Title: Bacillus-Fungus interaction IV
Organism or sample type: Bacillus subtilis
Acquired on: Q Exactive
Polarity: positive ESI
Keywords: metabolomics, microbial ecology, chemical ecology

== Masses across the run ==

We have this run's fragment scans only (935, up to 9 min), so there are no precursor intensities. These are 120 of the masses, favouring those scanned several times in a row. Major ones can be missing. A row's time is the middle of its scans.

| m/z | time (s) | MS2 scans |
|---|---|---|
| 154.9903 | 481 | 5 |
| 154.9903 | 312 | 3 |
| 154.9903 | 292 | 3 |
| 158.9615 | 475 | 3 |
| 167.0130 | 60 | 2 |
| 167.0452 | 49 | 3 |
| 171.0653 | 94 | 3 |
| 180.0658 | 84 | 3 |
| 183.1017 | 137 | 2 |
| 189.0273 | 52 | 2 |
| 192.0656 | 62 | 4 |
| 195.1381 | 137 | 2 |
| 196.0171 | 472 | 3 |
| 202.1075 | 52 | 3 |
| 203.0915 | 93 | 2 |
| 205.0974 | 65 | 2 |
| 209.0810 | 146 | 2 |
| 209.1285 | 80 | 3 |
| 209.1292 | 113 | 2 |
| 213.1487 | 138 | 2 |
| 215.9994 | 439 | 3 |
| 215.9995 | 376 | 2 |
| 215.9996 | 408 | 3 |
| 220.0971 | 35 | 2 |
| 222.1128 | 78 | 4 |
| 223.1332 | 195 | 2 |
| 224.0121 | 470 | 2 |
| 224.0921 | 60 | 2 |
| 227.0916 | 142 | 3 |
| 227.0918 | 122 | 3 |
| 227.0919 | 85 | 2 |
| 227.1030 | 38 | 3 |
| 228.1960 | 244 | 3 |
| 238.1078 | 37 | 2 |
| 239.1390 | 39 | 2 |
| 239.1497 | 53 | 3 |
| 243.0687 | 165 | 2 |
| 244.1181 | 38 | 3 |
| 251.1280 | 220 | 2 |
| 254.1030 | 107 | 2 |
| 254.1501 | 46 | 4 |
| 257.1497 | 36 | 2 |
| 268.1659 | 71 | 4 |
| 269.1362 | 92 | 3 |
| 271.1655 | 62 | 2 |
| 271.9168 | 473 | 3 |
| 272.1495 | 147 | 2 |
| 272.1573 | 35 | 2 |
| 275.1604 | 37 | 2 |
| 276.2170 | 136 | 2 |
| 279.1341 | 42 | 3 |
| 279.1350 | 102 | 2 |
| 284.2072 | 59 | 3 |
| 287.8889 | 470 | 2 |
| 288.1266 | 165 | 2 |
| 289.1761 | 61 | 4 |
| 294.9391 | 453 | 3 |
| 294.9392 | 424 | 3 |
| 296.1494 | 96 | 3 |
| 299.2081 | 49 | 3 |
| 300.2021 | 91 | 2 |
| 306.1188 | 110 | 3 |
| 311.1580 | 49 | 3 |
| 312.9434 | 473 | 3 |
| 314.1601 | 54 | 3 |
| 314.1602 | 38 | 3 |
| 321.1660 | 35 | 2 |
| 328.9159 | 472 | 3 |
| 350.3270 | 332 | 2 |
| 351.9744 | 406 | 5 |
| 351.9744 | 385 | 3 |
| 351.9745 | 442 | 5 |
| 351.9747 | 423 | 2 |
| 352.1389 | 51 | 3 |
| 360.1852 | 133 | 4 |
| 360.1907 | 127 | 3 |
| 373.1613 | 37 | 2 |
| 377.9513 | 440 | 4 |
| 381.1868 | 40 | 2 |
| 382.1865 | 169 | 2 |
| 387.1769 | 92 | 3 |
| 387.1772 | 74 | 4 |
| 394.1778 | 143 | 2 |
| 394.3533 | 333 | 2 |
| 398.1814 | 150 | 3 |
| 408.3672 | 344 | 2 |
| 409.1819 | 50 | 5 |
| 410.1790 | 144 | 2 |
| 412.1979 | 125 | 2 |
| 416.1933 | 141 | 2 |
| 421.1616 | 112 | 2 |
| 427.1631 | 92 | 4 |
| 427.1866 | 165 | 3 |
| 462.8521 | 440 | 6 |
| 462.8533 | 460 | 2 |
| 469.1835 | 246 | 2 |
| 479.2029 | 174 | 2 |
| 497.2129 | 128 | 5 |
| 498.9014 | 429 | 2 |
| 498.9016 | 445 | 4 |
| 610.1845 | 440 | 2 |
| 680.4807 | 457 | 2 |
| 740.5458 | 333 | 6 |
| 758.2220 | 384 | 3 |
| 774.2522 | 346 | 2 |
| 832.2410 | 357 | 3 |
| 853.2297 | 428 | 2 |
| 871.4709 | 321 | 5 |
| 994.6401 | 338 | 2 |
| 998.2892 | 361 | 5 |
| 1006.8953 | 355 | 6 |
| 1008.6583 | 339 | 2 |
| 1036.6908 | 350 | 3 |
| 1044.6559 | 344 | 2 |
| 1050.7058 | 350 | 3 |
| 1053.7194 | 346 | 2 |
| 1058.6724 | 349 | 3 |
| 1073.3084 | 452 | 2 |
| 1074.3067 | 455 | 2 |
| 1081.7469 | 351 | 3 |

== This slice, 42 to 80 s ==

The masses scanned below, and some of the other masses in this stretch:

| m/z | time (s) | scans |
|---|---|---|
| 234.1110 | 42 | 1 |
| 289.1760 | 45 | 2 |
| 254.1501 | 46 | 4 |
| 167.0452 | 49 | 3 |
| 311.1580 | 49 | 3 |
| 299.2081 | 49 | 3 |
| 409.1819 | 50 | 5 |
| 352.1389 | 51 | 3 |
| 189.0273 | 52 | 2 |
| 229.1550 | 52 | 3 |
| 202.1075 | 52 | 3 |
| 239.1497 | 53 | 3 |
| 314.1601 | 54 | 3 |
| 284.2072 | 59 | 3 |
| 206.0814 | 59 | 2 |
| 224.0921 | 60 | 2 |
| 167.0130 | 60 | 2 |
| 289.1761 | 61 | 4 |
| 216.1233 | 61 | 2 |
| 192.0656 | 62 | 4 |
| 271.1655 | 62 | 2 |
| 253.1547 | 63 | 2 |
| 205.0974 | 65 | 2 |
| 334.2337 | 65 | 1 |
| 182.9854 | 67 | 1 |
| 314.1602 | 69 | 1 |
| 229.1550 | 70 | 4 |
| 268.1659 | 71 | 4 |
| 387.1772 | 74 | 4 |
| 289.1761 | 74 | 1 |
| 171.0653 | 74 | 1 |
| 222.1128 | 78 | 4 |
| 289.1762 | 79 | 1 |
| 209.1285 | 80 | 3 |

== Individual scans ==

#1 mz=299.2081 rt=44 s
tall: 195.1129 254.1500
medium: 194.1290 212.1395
Best ion formula, uncertain: C14H27N4O3+.
Assigned peaks:
m/z 194.1290 C10H16N3O+ (C4H11NO2 lost)
m/z 195.1129 C10H15N2O2+ (C4H12N2O lost)
m/z 212.1395 C10H18N3O2+ (C4H9NO lost)
m/z 254.1500 C12H20N3O3+ (C2H7N lost)

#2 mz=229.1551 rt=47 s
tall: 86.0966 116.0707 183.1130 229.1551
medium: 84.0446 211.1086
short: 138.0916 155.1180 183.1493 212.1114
C11H21N2O3+; most likely C11H20N2O3 as [M+H]+. No structure assigned. Likely class: Carboxylic acids and derivatives.
Assigned peaks:
m/z 84.0446 C4H6NO+ (C7H15NO2 lost)
m/z 86.0966 C5H12N+ (C6H9NO3 lost)
m/z 116.0707 C5H10NO2+ (C6H11NO lost)
m/z 138.0916 C8H12NO+ (C3H9NO2 lost)
m/z 155.1180 C8H15N2O+ (C3H6O2 lost)
m/z 183.1130 C9H15N2O2+ (C2H6O lost)
m/z 183.1493 C10H19N2O+ (CH2O2 lost)
m/z 229.1551 C11H21N2O3+ precursor

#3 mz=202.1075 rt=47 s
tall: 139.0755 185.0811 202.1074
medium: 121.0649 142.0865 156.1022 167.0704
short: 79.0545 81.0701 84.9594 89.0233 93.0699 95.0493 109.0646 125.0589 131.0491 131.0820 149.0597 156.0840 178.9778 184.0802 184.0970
Ion formula C9H16NO4+; adduct and structure open.
Assigned peaks:
m/z 79.0545 C6H7+ (C3H9NO4 lost)
m/z 81.0701 C6H9+ (C3H7NO4 lost)
m/z 89.0233 C3H5O3+ (C6H11NO lost)
m/z 93.0699 C7H9+ (C2H7NO4 lost)
m/z 95.0493 C6H7O+ (C3H9NO3 lost)
m/z 109.0646 C7H9O+ (C2H7NO3 lost)
m/z 121.0649 C8H9O+
m/z 131.0491 C9H7O+
m/z 139.0755 C8H11O2+ (CH5NO2 lost)
m/z 149.0597 C9H9O2+ (2 H2O + NH3 lost)
m/z 156.1022 C8H14NO2+ (CH2O2 lost)
m/z 167.0704 C9H11O3+ (H2O + NH3 lost)
m/z 184.0970 C9H14NO3+ (H2O lost)
m/z 185.0811 C9H13O4+ (NH3 lost)
m/z 202.1074 C9H16NO4+ precursor

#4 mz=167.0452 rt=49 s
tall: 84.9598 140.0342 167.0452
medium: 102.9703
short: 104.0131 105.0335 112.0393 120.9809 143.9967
C7H7N2O3+; most likely C7H6N2O3 as [M+H]+. No structure assigned.
Assigned peaks:
m/z 140.0342 C6H6NO3+ (HCN lost)
m/z 167.0452 C7H7N2O3+ precursor
Ranked candidates for C7H6N2O3 [M+H]+:
6-carbamoylpyridine-2-carboxylic acid, NC(=O)c1cccc(C(=O)O)n1: 0.12
2-carbamoylpyridine-4-carboxylic acid, NC(=O)c1cc(C(=O)O)ccn1: 0.08
none of these: 0.80

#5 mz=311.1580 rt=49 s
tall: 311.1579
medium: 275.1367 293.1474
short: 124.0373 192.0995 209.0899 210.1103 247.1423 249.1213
Best ion formula, uncertain: C13H24N2NaO5+.
Assigned peaks:
m/z 124.0373 C4H7NNaO2+ (C9H17NO3 lost)
m/z 192.0995 C9H15NNaO2+ (C4H9NO3 lost)
m/z 209.0899 C8H14N2NaO3+ (C5H10O2 lost)
m/z 210.1103 C9H17NNaO3+ (C4H7NO2 lost)
m/z 247.1423 C12H20N2NaO2+ (CH2O2 + H2O lost)
m/z 249.1213 C11H18N2NaO3+ (C2H6O2 lost)
m/z 293.1474 C13H22N2NaO4+ (H2O lost)
m/z 311.1579 C13H24N2NaO5+ precursor

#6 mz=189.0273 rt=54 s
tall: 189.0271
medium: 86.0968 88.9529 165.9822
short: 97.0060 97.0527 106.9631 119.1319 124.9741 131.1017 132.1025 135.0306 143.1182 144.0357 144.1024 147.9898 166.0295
Appears at about the same time as scan 4, and the two masses fit one molecule, C7H6N2O3, as [M+H]+ there and [M+Na]+ here. The ion is then C7H6N2NaO3+.

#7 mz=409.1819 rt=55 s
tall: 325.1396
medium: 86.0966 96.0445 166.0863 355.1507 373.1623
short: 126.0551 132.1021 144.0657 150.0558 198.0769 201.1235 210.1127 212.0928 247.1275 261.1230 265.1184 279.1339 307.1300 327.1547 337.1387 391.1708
C16H29N2O10+; most likely C16H28N2O10 as [M+H]+. No structure assigned.
Assigned peaks:
m/z 86.0966 C5H12N+
m/z 96.0445 C5H6NO+
m/z 132.1021 C6H14NO2+
m/z 144.0657 C6H10NO3+
m/z 150.0558 C8H8NO2+
m/z 166.0863 C9H12NO2+
m/z 201.1235 C9H17N2O3+
m/z 210.1127 C11H16NO3+ (C5H13NO7 lost)
m/z 212.0928 C10H14NO4+ (C6H15NO6 lost)
m/z 261.1230 C14H17N2O3+
m/z 265.1184 C13H17N2O4+
m/z 279.1339 C14H19N2O4+
m/z 307.1300 C15H19N2O5+
m/z 325.1396 C15H21N2O6+
m/z 337.1387 C16H21N2O6+
m/z 355.1507 C16H23N2O7+ (3 H2O lost)
m/z 373.1623 C16H25N2O8+ (2 H2O lost)
Ranked candidates for C16H28N2O10 [M+H]+:
N-(1-deoxyfructos-1-yl)-isoleucyl-aspartate, CCC(C)C(NCC1(O)OCC(O)C(O)C1O)C(=O)NC(CC(=O)O)C(=O)O: 0.11
CC(C)CC(NC(=O)C(CC(=O)O)NCC(=O)C(O)C(O)C(O)CO)C(=O)O (in silico): 0.07
none of these: 0.82

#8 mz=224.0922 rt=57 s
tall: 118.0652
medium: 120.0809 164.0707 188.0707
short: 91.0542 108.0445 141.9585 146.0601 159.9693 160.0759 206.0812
[M+H]+ of C11H13NO4, probably 2-acetamido-3-hydroxy-3-phenylpropanoic acid, CC(=O)NC(C(=O)O)C(O)c1ccccc1. Likely class: Carboxylic acids and derivatives.
Assigned peaks:
m/z 118.0652 C8H8N+ (C3H6O4 lost)
m/z 120.0809 C8H10N+ phenylalanine immonium
m/z 146.0601 C9H8NO+ (C2H6O3 lost)
m/z 164.0707 C9H10NO2+ (C2H4O2 lost)
m/z 188.0707 C11H10NO2+ (2 H2O lost)
m/z 206.0812 C11H12NO3+ (H2O lost)
Ranked candidates for C11H13NO4 [M+H]+:
2-acetamido-3-hydroxy-3-phenylpropanoic acid, CC(=O)NC(C(=O)O)C(O)c1ccccc1: 0.74
acetyl (2S)-2-amino-3-hydroxy-3-phenylpropanoate, CC(=O)OC(=O)C(N)C(O)c1ccccc1: 0.03
none of these: 0.23

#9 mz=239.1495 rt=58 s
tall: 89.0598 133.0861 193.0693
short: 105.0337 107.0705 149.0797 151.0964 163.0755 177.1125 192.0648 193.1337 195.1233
Ion formula C10H23O6+; adduct and structure open. Likely class: Organooxygen compounds. May be an in-source fragment.
Assigned peaks:
m/z 89.0598 C4H9O2+ (C6H14O4 lost)
m/z 105.0337 C7H5O+
m/z 133.0861 C6H13O3+ (C4H10O3 lost)
m/z 177.1125 C8H17O4+ (C2H6O2 lost)

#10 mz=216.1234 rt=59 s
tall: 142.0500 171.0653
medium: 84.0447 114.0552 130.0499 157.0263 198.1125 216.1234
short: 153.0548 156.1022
C10H18NO4+; most likely C10H17NO4 as [M+H]+. No structure assigned.
Assigned peaks:
m/z 84.0447 C4H6NO+ (C6H12O3 lost)
m/z 114.0552 C5H8NO2+ (C5H10O2 lost)
m/z 130.0499 C5H8NO3+ (C5H10O lost)
m/z 142.0500 C6H8NO3+ (C4H10O lost)
m/z 153.0548 C8H9O3+
m/z 156.1022 C8H14NO2+ (C2H4O2 lost)
m/z 171.0653 C8H11O4+ (C2H7N lost)
m/z 198.1125 C10H16NO3+ (H2O lost)
m/z 216.1234 C10H18NO4+ precursor

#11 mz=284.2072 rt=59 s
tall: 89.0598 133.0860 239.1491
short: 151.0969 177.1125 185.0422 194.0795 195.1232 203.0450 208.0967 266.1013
Tentatively 3,6,9,12,15-Pentaoxaheptadecan-1-ol, CCOCCOCCOCCOCCOCCO (C12H26O6, [M+NH4]+).
Assigned peaks:
m/z 89.0598 C4H9O2+
m/z 133.0860 C6H13O3+
m/z 151.0969 C6H15O4+ (C6H15NO2 lost)
m/z 195.1232 C8H19O5+ (C4H11NO lost)
m/z 239.1491 C10H23O6+ (C2H7N lost)
Ranked candidates for C12H26O6 [M+NH4]+:
3,6,9,12,15-Pentaoxaheptadecan-1-ol, CCOCCOCCOCCOCCOCCO: 0.53
none of these: 0.47

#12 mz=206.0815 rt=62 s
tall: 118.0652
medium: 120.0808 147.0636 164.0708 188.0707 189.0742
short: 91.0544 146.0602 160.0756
Comes out with scan 8, and the two masses fit one molecule, C11H13NO4, as [M+H]+ there and [M+H-H2O]+ here. That would make the ion C11H12NO3+.
Assigned peaks:
m/z 118.0652 C8H8N+ (C3H4O3 lost)
m/z 120.0808 C8H10N+ (C3H2O3 lost)
m/z 146.0602 C9H8NO+ (C2H4O2 lost)
m/z 164.0708 C9H10NO2+ (C2H2O lost)
m/z 188.0707 C11H10NO2+ (H2O lost)
Ranked candidates:
2-acetamido-3-phenylprop-2-enoic acid, CC(=O)NC(=Cc1ccccc1)C(=O)O as [M+H]+: 0.16
2-acetamido-3-hydroxy-3-phenylpropanoic acid, CC(=O)NC(C(=O)O)C(O)c1ccccc1 as [M+H-H2O]+: 0.04
3-acetamido-2-phenylprop-2-enoic acid, CC(=O)NC=C(C(=O)O)c1ccccc1 as [M+H]+: 0.03
none of these: 0.77

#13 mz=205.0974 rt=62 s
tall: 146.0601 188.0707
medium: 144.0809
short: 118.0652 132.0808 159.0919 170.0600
Tryptophan, C11H12N2O2, [M+H]+, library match (level 2). SMILES NC(Cc1c[nH]c2ccccc12)C(=O)O The isomer O=C(O)CNCc1c[nH]c2ccccc12 fits about as well.
Assigned peaks:
m/z 118.0652 C8H8N+ (C3H5NO2 lost)
m/z 132.0808 C9H10N+ (C2H3NO2 lost)
m/z 144.0809 C10H10N+ (CH3NO2 lost)
m/z 146.0601 C9H8NO+ (C2H5NO lost)
m/z 159.0919 C10H11N2+ (CH2O2 lost)
m/z 170.0600 C11H8NO+ (H2O + NH3 lost)
m/z 188.0707 C11H10NO2+ (NH3 lost)

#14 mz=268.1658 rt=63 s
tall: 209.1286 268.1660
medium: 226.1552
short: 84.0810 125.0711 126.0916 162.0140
C13H22N3O3+; most likely C13H21N3O3 as [M+H]+. No structure assigned.
Assigned peaks:
m/z 84.0810 C5H10N+ (C8H12N2O3 lost)
m/z 125.0711 C6H9N2O+ (C7H13NO2 lost)
m/z 126.0916 C7H12NO+ (C6H10N2O2 lost)
m/z 209.1286 C11H17N2O2+ (C2H5NO lost)
m/z 226.1552 C11H20N3O2+ (C2H2O lost)
m/z 268.1660 C13H22N3O3+ precursor
Ranked candidates for C13H21N3O3 [M+H]+:
CC(=O)NCCCCC1NC(=O)C2CCCN2C1=O (in silico): 0.21
none of these: 0.79

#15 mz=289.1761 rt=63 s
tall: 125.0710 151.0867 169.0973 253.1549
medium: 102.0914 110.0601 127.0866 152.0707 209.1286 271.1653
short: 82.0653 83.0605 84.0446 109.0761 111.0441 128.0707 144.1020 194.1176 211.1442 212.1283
Ion formula C13H25N2O5+; adduct and structure open. Likely class: Organooxygen compounds.
Assigned peaks:
m/z 82.0653 C5H8N+
m/z 83.0605 C4H7N2+
m/z 84.0446 C4H6NO+
m/z 102.0914 C5H12NO+ (C8H13NO4 lost)
m/z 109.0761 C6H9N2+ (C7H16O5 lost)
m/z 110.0601 C6H8NO+ (C7H17NO4 lost)
m/z 125.0710 C6H9N2O+ (C7H16O4 lost)
m/z 127.0866 C6H11N2O+ (C7H14O4 lost)
m/z 128.0707 C6H10NO2+ (C7H15NO3 lost)
m/z 144.1020 C7H14NO2+ (C6H11NO3 lost)
m/z 151.0867 C8H11N2O+
m/z 152.0707 C8H10NO2+
m/z 169.0973 C8H13N2O2+ (C5H12O3 lost)
m/z 194.1176 C11H16NO2+
m/z 209.1286 C11H17N2O2+
m/z 211.1442 C11H19N2O2+ (C2H6O3 lost)
m/z 212.1283 C11H18NO3+ (C2H7NO2 lost)
m/z 253.1549 C13H21N2O3+ (2 H2O lost)
m/z 271.1653 C13H23N2O4+ (H2O lost)

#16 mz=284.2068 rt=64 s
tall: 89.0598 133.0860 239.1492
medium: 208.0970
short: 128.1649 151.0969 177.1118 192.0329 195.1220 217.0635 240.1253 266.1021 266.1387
Tentatively 3,6,9,12,15-Pentaoxaheptadecan-1-ol, CCOCCOCCOCCOCCOCCO (C12H26O6, [M+NH4]+). Likely class: Organooxygen compounds.
Assigned peaks:
m/z 89.0598 C4H9O2+
m/z 133.0860 C6H13O3+
m/z 151.0969 C6H15O4+ (C6H15NO2 lost)
m/z 195.1220 C8H19O5+ (C4H11NO lost)
m/z 239.1492 C10H23O6+ (C2H7N lost)
Ranked candidates for C12H26O6 [M+NH4]+:
3,6,9,12,15-Pentaoxaheptadecan-1-ol, CCOCCOCCOCCOCCOCCO: 0.53
none of these: 0.47

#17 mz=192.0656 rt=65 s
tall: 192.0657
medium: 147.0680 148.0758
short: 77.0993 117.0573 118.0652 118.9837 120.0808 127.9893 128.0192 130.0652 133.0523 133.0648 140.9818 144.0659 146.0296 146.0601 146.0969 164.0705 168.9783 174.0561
Ion formula C10H10NO3+; adduct and structure open.
Assigned peaks:
m/z 118.0652 C8H8N+ (C2H2O3 lost)
m/z 120.0808 C8H10N+ (C2O3 lost)
m/z 130.0652 C9H8N+ (CH2O3 lost)
m/z 133.0523 C8H7NO+•
m/z 133.0648 C9H9O+ (CHNO2 lost)
m/z 146.0601 C9H8NO+ (CH2O2 lost)
m/z 147.0680 C9H9NO+•
m/z 148.0758 C9H10NO+ (CO2 lost)
m/z 164.0705 C9H10NO2+ (CO lost)
m/z 192.0657 C10H10NO3+ precursor

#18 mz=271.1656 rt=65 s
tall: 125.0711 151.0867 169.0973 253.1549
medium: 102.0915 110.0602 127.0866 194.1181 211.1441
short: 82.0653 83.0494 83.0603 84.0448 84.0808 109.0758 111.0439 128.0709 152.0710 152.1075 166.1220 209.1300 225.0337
Ion formula C13H23N2O4+; adduct and structure open.
Assigned peaks:
m/z 82.0653 C5H8N+ (C8H15NO4 lost)
m/z 83.0494 C5H7O+ (C8H16N2O3 lost)
m/z 83.0603 C4H7N2+ (C9H16O4 lost)
m/z 84.0448 C4H6NO+ (C9H17NO3 lost)
m/z 102.0915 C5H12NO+ (C8H11NO3 lost)
m/z 109.0758 C6H9N2+ (C7H14O4 lost)
m/z 110.0602 C6H8NO+ (C7H15NO3 lost)
m/z 125.0711 C6H9N2O+ (C7H14O3 lost)
m/z 127.0866 C6H11N2O+ (C7H12O3 lost)
m/z 128.0709 C6H10NO2+ (C7H13NO2 lost)
m/z 151.0867 C8H11N2O+ (C5H12O3 lost)
m/z 152.0710 C8H10NO2+ (C5H13NO2 lost)
m/z 152.1075 C9H14NO+ (C4H9NO3 lost)
m/z 166.1220 C10H16NO+ (C3H7NO3 lost)
m/z 169.0973 C8H13N2O2+ (C5H10O2 lost)
m/z 194.1181 C11H16NO2+ (C2H7NO2 lost)
m/z 211.1441 C11H19N2O2+ (C2H4O2 lost)
m/z 253.1549 C13H21N2O3+ (H2O lost)

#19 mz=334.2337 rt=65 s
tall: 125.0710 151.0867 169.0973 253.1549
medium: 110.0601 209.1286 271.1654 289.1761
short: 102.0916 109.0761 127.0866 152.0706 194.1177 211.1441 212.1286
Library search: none. Tentative formulas, best first: C15H32N3O5+ 0.14. Neutral losses: C2H7N to 289.1761. Low-mass fragments fit 127.0866 C6H11N2O+, 125.0710 C6H9N2O+, 110.0601 C6H8NO+.

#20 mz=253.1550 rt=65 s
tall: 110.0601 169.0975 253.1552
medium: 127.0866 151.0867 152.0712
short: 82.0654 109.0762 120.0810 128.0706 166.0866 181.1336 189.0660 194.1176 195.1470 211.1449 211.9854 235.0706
Ion formula C13H21N2O3+; adduct and structure open.
Assigned peaks:
m/z 82.0654 C5H8N+ (C8H13NO3 lost)
m/z 109.0762 C6H9N2+ (C7H12O3 lost)
m/z 110.0601 C6H8NO+ (C7H13NO2 lost)
m/z 120.0810 C8H10N+ (C5H11NO3 lost)
m/z 127.0866 C6H11N2O+ (C7H10O2 lost)
m/z 128.0706 C6H10NO2+ (C7H11NO lost)
m/z 151.0867 C8H11N2O+ (C5H10O2 lost)
m/z 152.0712 C8H10NO2+ (C5H11NO lost)
m/z 166.0866 C9H12NO2+ (C4H9NO lost)
m/z 169.0975 C8H13N2O2+ (C5H8O lost)
m/z 194.1176 C11H16NO2+ (C2H5NO lost)
m/z 211.1449 C11H19N2O2+ (C2H2O lost)
m/z 253.1552 C13H21N2O3+ precursor

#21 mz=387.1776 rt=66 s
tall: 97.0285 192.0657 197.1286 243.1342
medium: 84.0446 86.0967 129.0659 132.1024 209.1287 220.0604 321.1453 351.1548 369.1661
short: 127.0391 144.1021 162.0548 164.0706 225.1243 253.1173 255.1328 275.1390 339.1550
Best ion formula, uncertain: C17H27N2O8+.
Assigned peaks:
m/z 84.0446 C4H6NO+
m/z 86.0967 C5H12N+
m/z 97.0285 C5H5O2+
m/z 127.0391 C6H7O3+
m/z 129.0659 C5H9N2O2+
m/z 132.1024 C6H14NO2+
m/z 144.1021 C7H14NO2+
m/z 162.0548 C9H8NO2+
m/z 164.0706 C9H10NO2+
m/z 192.0657 C10H10NO3+ (C7H17NO5 lost)
m/z 197.1286 C10H17N2O2+ (C7H10O6 lost)
m/z 209.1287 C11H17N2O2+ (C6H10O6 lost)
m/z 225.1243 C11H17N2O3+ (C6H10O5 lost)
m/z 243.1342 C11H19N2O4+ (C6H8O4 lost)
m/z 275.1390 C15H19N2O3+
m/z 321.1453 C16H21N2O5+
m/z 339.1550 C16H23N2O6+ (CH4O2 lost)
m/z 351.1548 C17H23N2O6+ (2 H2O lost)
m/z 369.1661 C17H25N2O7+ (H2O lost)

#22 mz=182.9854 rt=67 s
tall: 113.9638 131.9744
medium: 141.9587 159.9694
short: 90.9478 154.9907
Reads as inorganic or metal-containing ion.

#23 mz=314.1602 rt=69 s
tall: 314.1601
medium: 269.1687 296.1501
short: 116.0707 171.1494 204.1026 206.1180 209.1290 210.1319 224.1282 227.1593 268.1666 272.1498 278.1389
Best ion formula, uncertain: C15H24NO6+.
Assigned peaks:
m/z 116.0707 C5H10NO2+ (C10H14O4 lost)
m/z 204.1026 C12H14NO2+
m/z 206.1180 C12H16NO2+ (C3H8O4 lost)
m/z 224.1282 C12H18NO3+ (C3H6O3 lost)
m/z 272.1498 C13H22NO5+ (C2H2O lost)
m/z 278.1389 C15H20NO4+ (2 H2O lost)
m/z 296.1501 C15H22NO5+ (H2O lost)
m/z 314.1601 C15H24NO6+ precursor

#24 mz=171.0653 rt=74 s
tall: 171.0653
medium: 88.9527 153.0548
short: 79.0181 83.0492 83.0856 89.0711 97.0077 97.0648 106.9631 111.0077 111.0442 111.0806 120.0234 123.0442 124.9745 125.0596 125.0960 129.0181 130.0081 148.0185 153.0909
C8H11O4+; most likely C8H10O4 as [M+H]+. No structure assigned.
Assigned peaks:
m/z 83.0856 C6H11+ (C2O4 lost)
m/z 97.0648 C6H9O+ (C2H2O3 lost)
m/z 111.0077 C5H3O3+ (C3H8O lost)
m/z 111.0442 C6H7O2+ (C2H4O2 lost)
m/z 125.0596 C7H9O2+ (CH2O2 lost)
m/z 129.0181 C5H5O4+ (C3H6 lost)
m/z 153.0548 C8H9O3+ (H2O lost)
m/z 171.0653 C8H11O4+ precursor

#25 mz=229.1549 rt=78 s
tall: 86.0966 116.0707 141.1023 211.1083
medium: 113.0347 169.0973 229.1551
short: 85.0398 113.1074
[M+H]+ of C11H20N2O3; a weak lead is 1-[(2S)-2-aminohexanoyl]pyrrolidine-2-carboxylic acid, CCCCC(N)C(=O)N1CCCC1C(=O)O or something close to it. Likely class: Carboxylic acids and derivatives.
Assigned peaks:
m/z 85.0398 C3H5N2O+ (C8H16O2 lost)
m/z 86.0966 C5H12N+ (C6H9NO3 lost)
m/z 113.0347 C4H5N2O2+ (C7H16O lost)
m/z 113.1074 C6H13N2+ (C5H8O3 lost)
m/z 116.0707 C5H10NO2+ (C6H11NO lost)
m/z 141.1023 C7H13N2O+ (C4H8O2 lost)
m/z 169.0973 C8H13N2O2+ (C3H8O lost)
m/z 229.1551 C11H21N2O3+ precursor

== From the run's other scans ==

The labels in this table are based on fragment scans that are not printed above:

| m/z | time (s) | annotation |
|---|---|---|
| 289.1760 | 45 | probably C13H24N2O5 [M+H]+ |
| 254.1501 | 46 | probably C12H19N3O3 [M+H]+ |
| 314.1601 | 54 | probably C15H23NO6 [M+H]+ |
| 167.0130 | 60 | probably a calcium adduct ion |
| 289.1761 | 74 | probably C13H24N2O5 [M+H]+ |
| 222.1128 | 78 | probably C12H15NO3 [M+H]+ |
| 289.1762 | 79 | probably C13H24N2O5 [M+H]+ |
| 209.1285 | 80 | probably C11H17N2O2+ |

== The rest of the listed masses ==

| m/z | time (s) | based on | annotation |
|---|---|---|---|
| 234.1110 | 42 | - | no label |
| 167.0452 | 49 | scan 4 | probably C7H6N2O3 [M+H]+ |
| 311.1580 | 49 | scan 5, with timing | probably [M+Na]+ of the molecule that gives 289.1760 (C13H24N2O5) |
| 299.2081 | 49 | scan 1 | tentatively C14H27N4O3+ |
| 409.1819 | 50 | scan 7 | probably C16H28N2O10 [M+H]+ |
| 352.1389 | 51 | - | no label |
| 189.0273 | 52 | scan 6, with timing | probably [M+Na]+ of the molecule that gives 167.0452 (C7H6N2O3) |
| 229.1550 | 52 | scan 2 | probably C11H20N2O3 [M+H]+ |
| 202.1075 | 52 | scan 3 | C9H16NO4+ |
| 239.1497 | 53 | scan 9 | C10H23O6+ |
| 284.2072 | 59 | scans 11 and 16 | tentatively 3,6,9,12,15-Pentaoxaheptadecan-1-ol, C12H26O6 [M+NH4]+, usually a lab contaminant |
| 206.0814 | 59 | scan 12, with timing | probably [M+H-H2O]+ of the molecule that gives 224.0921 (likely 2-acetamido-3-hydroxy-3-phenylpropanoic acid) |
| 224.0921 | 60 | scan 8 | likely 2-acetamido-3-hydroxy-3-phenylpropanoic acid, C11H13NO4 [M+H]+ |
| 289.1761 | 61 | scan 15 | C13H25N2O5+ |
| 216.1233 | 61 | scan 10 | probably C10H17NO4 [M+H]+ |
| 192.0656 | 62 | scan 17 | C10H10NO3+ |
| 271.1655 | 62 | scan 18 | C13H23N2O4+ |
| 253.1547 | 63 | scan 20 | C13H21N2O3+ |
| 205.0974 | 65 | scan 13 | putatively Tryptophan or an isomer, C11H12N2O2 [M+H]+ |
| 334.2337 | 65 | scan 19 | no label |
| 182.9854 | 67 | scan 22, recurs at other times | probably an inorganic or metal-containing ion (perhaps background, or a peak's tail) |
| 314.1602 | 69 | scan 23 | tentatively C15H24NO6+ |
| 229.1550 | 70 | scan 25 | tentatively 1-[(2S)-2-aminohexanoyl]pyrrolidine-2-carboxylic acid or an isomer, C11H20N2O3 [M+H]+ |
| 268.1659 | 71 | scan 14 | probably C13H21N3O3 [M+H]+ |
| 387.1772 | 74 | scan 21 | tentatively C17H27N2O8+ |
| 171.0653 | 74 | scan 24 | probably C8H10O4 [M+H]+ |

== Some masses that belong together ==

- At 45 s, 2 masses probably come from one molecule, C13H24N2O5: 289.1760 [M+H]+ and 311.1580 [M+Na]+.
- At 49 s, 2 masses probably come from one molecule, C7H6N2O3: 167.0452 [M+H]+ and 189.0273 [M+Na]+.
- At 60 s, 2 masses probably come from one molecule, likely 2-acetamido-3-hydroxy-3-phenylpropanoic acid (C11H13NO4): 224.0921 [M+H]+ and 206.0814 [M+H-H2O]+.